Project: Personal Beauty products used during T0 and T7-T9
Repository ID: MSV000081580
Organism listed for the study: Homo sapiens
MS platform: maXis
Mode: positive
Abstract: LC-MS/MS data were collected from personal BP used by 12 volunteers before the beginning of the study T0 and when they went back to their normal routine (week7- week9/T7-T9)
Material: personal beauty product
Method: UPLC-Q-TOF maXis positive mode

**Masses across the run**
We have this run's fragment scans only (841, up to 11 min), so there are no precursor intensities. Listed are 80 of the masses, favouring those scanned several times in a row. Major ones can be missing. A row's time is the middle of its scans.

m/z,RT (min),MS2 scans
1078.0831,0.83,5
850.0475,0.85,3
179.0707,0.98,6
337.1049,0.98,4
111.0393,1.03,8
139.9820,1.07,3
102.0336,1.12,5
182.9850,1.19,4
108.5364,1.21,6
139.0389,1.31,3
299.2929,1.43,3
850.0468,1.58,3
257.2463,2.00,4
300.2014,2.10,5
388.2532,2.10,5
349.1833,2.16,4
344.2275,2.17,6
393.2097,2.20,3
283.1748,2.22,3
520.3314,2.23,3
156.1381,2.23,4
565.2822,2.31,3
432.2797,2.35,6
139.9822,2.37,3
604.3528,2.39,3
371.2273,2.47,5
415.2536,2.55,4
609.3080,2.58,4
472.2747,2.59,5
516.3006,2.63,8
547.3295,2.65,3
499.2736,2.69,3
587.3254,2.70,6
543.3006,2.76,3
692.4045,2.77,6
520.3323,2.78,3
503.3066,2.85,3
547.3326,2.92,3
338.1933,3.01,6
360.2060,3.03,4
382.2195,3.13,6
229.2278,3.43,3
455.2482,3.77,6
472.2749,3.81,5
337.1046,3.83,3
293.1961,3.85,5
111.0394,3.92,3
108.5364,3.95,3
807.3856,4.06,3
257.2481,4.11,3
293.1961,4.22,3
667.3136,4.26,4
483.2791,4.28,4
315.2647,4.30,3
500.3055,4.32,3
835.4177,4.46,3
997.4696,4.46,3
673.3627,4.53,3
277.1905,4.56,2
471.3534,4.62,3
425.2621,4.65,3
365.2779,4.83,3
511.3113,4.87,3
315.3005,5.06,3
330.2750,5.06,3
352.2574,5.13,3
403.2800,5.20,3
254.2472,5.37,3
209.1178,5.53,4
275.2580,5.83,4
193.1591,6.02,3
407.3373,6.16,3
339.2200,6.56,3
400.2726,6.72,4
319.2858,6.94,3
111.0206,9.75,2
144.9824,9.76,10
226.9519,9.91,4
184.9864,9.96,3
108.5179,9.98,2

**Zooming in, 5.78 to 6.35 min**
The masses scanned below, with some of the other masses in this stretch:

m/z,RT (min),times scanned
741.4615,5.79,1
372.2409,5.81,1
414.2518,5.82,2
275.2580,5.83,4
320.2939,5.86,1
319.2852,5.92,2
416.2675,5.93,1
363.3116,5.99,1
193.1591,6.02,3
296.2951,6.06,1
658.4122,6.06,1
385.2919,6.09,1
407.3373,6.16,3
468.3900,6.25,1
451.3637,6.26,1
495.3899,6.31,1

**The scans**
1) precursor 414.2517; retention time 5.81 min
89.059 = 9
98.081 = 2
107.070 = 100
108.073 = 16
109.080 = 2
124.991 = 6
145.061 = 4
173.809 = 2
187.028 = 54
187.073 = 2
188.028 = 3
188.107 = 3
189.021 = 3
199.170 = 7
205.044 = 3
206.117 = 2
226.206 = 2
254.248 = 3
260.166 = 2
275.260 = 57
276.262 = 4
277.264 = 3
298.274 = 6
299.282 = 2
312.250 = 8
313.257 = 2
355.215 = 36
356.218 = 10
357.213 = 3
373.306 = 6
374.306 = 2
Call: Ion C18H40NO7S+, likely [M+NH4]+ of C18H36O7S; structure open.
Chance of each structure for C18H36O7S [M+NH4]+: CCCCCCCCCCCCOCCOCCOS(=O)(=O)OC(C)=O (in silico), p=16%; not listed, p=84%
Fragment ions: 89.059: C4H9O2+; 107.070: C4H11O3+; 124.991: C2H5O4S+; 187.028: C4H11O6S+; 199.170: C12H23O2+; 275.260: C16H35O3+ (loss of C2H5NO4S); 312.250: C18H34NO3+; 355.215: C16H35O6S+ (loss of C2H5NO)

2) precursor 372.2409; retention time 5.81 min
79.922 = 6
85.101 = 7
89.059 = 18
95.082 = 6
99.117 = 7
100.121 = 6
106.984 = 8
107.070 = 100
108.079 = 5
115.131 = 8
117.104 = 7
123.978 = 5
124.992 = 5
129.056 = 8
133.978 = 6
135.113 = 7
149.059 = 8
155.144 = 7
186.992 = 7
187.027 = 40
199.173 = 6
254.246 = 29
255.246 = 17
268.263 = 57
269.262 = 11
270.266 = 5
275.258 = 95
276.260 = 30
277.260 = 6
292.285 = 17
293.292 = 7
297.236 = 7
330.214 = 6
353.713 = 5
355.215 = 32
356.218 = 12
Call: Tentatively 2-(2-dodecoxyethoxy)ethyl hydrogen sulfate, CCCCCCCCCCCCOCCOCCOS(=O)(=O)O or a related isomer (C16H34O6S, [M+NH4]+).
Fragment ions: 85.101: C6H13+; 89.059: C4H9O2+; 99.117: C7H15+; 107.070: C4H11O3+; 149.059: C9H9O2+; 155.144: C10H19O+; 187.027: C4H11O6S+ (loss of C12H27N); 275.258: C16H35O3+ (loss of H3NO3S); 355.215: C16H35O6S+ (loss of NH3)

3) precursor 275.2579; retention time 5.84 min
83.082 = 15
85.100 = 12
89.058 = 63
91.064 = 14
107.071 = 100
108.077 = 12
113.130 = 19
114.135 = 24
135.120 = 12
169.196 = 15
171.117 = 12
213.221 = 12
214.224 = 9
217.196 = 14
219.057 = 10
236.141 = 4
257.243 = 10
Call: Fragments with one fitting formula: 169.196 C12H25+, 107.071 C4H11O3+, 85.100 C6H13+.

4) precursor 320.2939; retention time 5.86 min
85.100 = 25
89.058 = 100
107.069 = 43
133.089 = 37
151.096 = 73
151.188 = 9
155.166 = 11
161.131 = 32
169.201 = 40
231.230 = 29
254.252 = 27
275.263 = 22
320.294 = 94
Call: Fragments with one fitting formula: 107.069 C4H11O3+, 85.100 C6H13+.

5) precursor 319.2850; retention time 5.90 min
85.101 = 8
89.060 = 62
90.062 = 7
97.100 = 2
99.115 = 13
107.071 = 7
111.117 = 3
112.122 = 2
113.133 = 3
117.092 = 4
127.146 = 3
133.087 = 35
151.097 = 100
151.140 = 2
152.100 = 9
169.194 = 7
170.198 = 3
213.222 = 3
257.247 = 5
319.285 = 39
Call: Ion formula C18H39O4+; adduct and structure open.
Fragment ions: 85.101: C6H13+; 99.115: C7H15+; 107.071: C4H11O3+; 117.092: C6H13O2+; 151.097: C6H15O4+ (loss of C12H24); 169.194: C12H25+ (loss of C6H14O4); 257.247: C16H33O2+ (loss of C2H6O2); 319.285: C18H39O4+ (precursor)

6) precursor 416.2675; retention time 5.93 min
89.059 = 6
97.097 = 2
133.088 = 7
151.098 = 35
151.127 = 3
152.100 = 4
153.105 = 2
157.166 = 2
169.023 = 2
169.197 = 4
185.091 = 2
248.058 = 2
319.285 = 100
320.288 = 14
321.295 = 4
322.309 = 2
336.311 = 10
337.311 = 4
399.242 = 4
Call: Tentatively 2-[2-(2-dodecoxyethoxy)ethoxy]ethyl hydrogen sulfate, CCCCCCCCCCCCOCCOCCOCCOS(=O)(=O)O or a related isomer (C18H38O7S, [M+NH4]+).
Fragment ions: 89.059: C4H9O2+; 151.098: C6H15O4+; 319.285: C18H39O4+ (loss of H3NO3S)

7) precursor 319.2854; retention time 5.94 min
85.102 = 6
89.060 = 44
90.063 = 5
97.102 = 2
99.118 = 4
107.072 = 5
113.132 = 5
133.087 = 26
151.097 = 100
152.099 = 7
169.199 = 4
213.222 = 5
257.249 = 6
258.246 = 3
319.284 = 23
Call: Ion formula C18H39O4+; adduct and structure open.
Fragment ions: 85.102: C6H13+; 113.132: C8H17+; 151.097: C6H15O4+ (loss of C12H24); 213.222: C14H29O+ (loss of C4H10O3); 257.249: C16H33O2+ (loss of C2H6O2); 319.284: C18H39O4+ (precursor)

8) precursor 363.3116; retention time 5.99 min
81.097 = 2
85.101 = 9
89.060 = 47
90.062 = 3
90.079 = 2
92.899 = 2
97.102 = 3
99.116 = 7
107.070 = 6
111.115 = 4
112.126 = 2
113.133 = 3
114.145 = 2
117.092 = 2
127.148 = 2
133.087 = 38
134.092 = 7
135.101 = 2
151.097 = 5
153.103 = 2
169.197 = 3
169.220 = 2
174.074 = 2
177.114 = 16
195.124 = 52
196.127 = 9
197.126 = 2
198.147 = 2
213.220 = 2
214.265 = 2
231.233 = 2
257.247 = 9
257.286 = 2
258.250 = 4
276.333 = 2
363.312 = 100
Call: Tentatively 3,6,9,12-Tetraoxatetracosan-1-ol, CCCCCCCCCCCCOCCOCCOCCOCCO or a related isomer (C20H42O5, [M+H]+).
Chance of each structure for C20H42O5 [M+H]+: 3,6,9,12-Tetraoxatetracosan-1-ol, CCCCCCCCCCCCOCCOCCOCCOCCO, p=41%; not listed, p=59%
Fragment ions: 85.101: C6H13+; 97.102: C7H13+; 99.116: C7H15+; 107.070: C4H11O3+; 113.133: C8H17+; 127.148: C9H19+; 151.097: C6H15O4+; 195.124: C8H19O5+ (loss of C12H24); 213.220: C14H29O+ (loss of C6H14O4); 257.247: C16H33O2+ (loss of C4H10O3); 363.312: C20H43O5+ (precursor)

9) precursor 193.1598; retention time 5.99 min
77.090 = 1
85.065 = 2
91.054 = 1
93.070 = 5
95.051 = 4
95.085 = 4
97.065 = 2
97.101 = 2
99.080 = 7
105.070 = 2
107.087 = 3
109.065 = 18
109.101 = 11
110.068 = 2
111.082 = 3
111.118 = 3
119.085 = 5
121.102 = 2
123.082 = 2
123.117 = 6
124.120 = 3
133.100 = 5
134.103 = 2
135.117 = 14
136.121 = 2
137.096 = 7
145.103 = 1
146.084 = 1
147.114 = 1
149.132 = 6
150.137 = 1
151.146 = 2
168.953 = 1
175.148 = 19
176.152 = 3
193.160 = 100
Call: Ion formula C13H21O+; adduct and structure open.
Chance of each structure for C13H20O [M+H]+: Ionone, CC(=O)C=CC1C(C)=CCCC1(C)C, p=39%; pseudoionone, CC(=O)C=CC=C(C)CCC=C(C)C, p=10%; 7-methyl-4-propan-2-yl-1,3,3a,4,5,7a-hexahydroinden-2-one, CC1=CCC(C(C)C)C2CC(=O)CC12, p=4%; not listed, p=47%
Fragment ions: 85.065: C5H9O+ (loss of C8H12); 91.054: C7H7+ (loss of C6H14O); 93.070: C7H9+ (loss of C6H12O); 95.085: C7H11+ (loss of C6H10O); 97.065: C6H9O+ (loss of C7H12); 97.101: C7H13+ (loss of C6H8O); 99.080: C6H11O+ (loss of C7H10); 105.070: C8H9+ (loss of C5H12O); 109.065: C7H9O+ (loss of C6H12); 109.101: C8H13+ (loss of C5H8O); 111.082: C7H11O+ (loss of C6H10); 119.085: C9H11+ (loss of C4H10O); 121.102: C9H13+ (loss of C4H8O); 123.117: C9H15+ (loss of C4H6O); 133.100: C10H13+ (loss of C3H8O); 135.117: C10H15+ (loss of C3H6O); 137.096: C9H13O+ (loss of C4H8); 149.132: C11H17+ (loss of C2H4O); 175.148: C13H19+ (loss of H2O); 193.160: C13H21O+ (precursor)

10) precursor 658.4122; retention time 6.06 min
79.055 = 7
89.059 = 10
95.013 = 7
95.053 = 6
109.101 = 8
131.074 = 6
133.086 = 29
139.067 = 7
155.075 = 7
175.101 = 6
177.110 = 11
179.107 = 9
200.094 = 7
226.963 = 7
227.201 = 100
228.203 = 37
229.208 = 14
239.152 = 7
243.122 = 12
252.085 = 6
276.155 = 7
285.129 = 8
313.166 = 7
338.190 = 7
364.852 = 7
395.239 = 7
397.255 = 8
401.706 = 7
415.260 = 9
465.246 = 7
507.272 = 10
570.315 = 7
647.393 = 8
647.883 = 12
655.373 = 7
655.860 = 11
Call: Fragments with one fitting formula: 95.013 C5H3O2+, 89.059 C4H9O2+, 79.055 C6H7+.

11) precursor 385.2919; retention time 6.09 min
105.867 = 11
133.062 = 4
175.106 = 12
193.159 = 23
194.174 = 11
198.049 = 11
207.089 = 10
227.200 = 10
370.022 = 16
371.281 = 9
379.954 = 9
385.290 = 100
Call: Ion formula C20H42NaO5+; adduct and structure open. This ion alone may not settle the call.

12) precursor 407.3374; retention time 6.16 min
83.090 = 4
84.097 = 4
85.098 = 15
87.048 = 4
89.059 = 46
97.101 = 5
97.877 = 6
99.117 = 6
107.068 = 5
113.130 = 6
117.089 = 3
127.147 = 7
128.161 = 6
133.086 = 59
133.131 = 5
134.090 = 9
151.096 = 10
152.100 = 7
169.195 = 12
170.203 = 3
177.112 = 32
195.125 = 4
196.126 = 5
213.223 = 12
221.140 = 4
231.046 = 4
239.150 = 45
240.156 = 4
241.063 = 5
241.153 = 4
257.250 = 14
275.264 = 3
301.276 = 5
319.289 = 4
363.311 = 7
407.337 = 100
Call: Tentative: Laureth-5 (C22H46O6, [M+H]+), CCCCCCCCCCCCOCCOCCOCCOCCOCCO, or a close isomer. The spectrum does not place double bonds or branches.
Fragment ions: 97.101: C7H13+; 99.117: C7H15+; 127.147: C9H19+; 151.096: C6H15O4+; 169.195: C12H25+; 239.150: C10H23O6+ (loss of C12H24); 407.337: C22H47O6+ (precursor)

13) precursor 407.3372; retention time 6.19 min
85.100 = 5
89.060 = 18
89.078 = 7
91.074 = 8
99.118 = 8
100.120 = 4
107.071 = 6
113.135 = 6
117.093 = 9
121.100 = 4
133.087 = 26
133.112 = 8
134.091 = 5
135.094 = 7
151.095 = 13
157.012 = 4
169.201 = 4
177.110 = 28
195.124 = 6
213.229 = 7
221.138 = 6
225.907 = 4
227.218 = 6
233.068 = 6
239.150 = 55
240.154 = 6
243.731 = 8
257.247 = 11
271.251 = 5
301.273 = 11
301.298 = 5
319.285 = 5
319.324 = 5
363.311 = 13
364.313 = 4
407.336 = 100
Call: Tentatively Laureth-5, CCCCCCCCCCCCOCCOCCOCCOCCOCCO or a related isomer (C22H46O6, [M+H]+).
Fragment ions: 85.100: C6H13+; 91.074: C4H11O2+; 99.118: C7H15+; 107.071: C4H11O3+; 121.100: C9H13+; 151.095: C6H15O4+; 239.150: C10H23O6+ (loss of C12H24); 257.247: C16H33O2+ (loss of C6H14O4); 301.273: C18H37O3+ (loss of C4H10O3); 319.285: C18H39O4+ (loss of C4H8O2); 363.311: C20H43O5+ (loss of C2H4O); 407.336: C22H47O6+ (precursor)

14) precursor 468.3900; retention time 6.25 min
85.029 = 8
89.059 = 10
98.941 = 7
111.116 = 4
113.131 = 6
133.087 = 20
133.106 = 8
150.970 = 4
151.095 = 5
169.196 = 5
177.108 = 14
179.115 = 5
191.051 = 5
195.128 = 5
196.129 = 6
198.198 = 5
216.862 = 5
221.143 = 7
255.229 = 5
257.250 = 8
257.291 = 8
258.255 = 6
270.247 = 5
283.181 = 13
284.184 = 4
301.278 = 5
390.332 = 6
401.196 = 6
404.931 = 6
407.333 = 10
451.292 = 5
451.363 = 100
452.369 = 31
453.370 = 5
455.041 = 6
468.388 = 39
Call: Ion formula C24H54NO7+; adduct and structure open. This ion alone may not settle the call.
Fragment ions: 85.029: C4H5O2+; 111.116: C8H15+; 169.196: C12H25+; 407.333: C22H47O6+ (loss of C2H7NO); 451.363: C24H51O7+ (loss of NH3); 468.388: C24H54NO7+ (precursor)

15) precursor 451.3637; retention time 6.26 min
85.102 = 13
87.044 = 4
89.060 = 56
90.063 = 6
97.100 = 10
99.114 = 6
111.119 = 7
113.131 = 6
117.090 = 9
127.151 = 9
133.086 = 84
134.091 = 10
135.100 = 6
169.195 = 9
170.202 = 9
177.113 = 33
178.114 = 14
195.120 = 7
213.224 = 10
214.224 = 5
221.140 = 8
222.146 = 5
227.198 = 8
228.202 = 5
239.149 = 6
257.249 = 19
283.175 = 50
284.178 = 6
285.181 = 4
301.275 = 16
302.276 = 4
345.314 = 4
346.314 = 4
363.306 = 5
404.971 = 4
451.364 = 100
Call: Ion formula C24H51O7+; adduct and structure open. Likely class: Organooxygen compounds.
Fragment ions: 85.102: C6H13+; 87.044: C4H7O2+; 113.131: C8H17+; 117.090: C6H13O2+; 135.100: C6H15O3+; 169.195: C12H25+; 239.149: C10H23O6+; 257.249: C16H33O2+ (loss of C8H18O5); 283.175: C12H27O7+ (loss of C12H24); 301.275: C18H37O3+ (loss of C6H14O4); 451.364: C24H51O7+ (precursor)

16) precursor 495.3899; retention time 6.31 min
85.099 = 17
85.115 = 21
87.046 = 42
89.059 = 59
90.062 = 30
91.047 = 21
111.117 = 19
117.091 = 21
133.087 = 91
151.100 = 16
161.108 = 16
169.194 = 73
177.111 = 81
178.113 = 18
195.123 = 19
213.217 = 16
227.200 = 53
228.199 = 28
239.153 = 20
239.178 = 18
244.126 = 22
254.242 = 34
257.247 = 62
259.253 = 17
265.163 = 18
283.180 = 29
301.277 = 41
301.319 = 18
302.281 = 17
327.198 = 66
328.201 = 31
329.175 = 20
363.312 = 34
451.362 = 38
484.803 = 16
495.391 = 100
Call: Ion formula probably C26H55O8+.

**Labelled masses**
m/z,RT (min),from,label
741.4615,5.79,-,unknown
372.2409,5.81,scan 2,"tentatively 2-(2-dodecoxyethoxy)ethyl hydrogen sulfate or an isomer, C16H34O6S [M+NH4]+, usually a lab contaminant"
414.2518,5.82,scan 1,probably C18H36O7S [M+NH4]+
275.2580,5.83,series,"likely an ethoxylated polymer, one of a series with steps of C2H4O"
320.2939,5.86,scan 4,unknown
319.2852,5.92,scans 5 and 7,"C18H39O4+, in a PEG-type series, so probably a contaminant"
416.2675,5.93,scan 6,"tentatively 2-[2-(2-dodecoxyethoxy)ethoxy]ethyl hydrogen sulfate or an isomer, C18H38O7S [M+NH4]+, usually a lab contaminant"
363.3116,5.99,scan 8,"tentatively 3,6,9,12-Tetraoxatetracosan-1-ol or an isomer, C20H42O5 [M+H]+, usually a lab contaminant"
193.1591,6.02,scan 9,C13H21O+
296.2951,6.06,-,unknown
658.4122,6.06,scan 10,unknown
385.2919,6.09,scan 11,probably C20H42NaO5+
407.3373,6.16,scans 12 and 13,"tentatively Laureth-5 or an isomer, C22H46O6 [M+H]+, usually a lab contaminant"
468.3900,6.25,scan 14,probably C24H54NO7+
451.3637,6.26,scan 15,"C24H51O7+, in a PEG-type series, so probably a contaminant"
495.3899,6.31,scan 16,"tentatively C26H55O8+, in a PEG-type series, so probably a contaminant"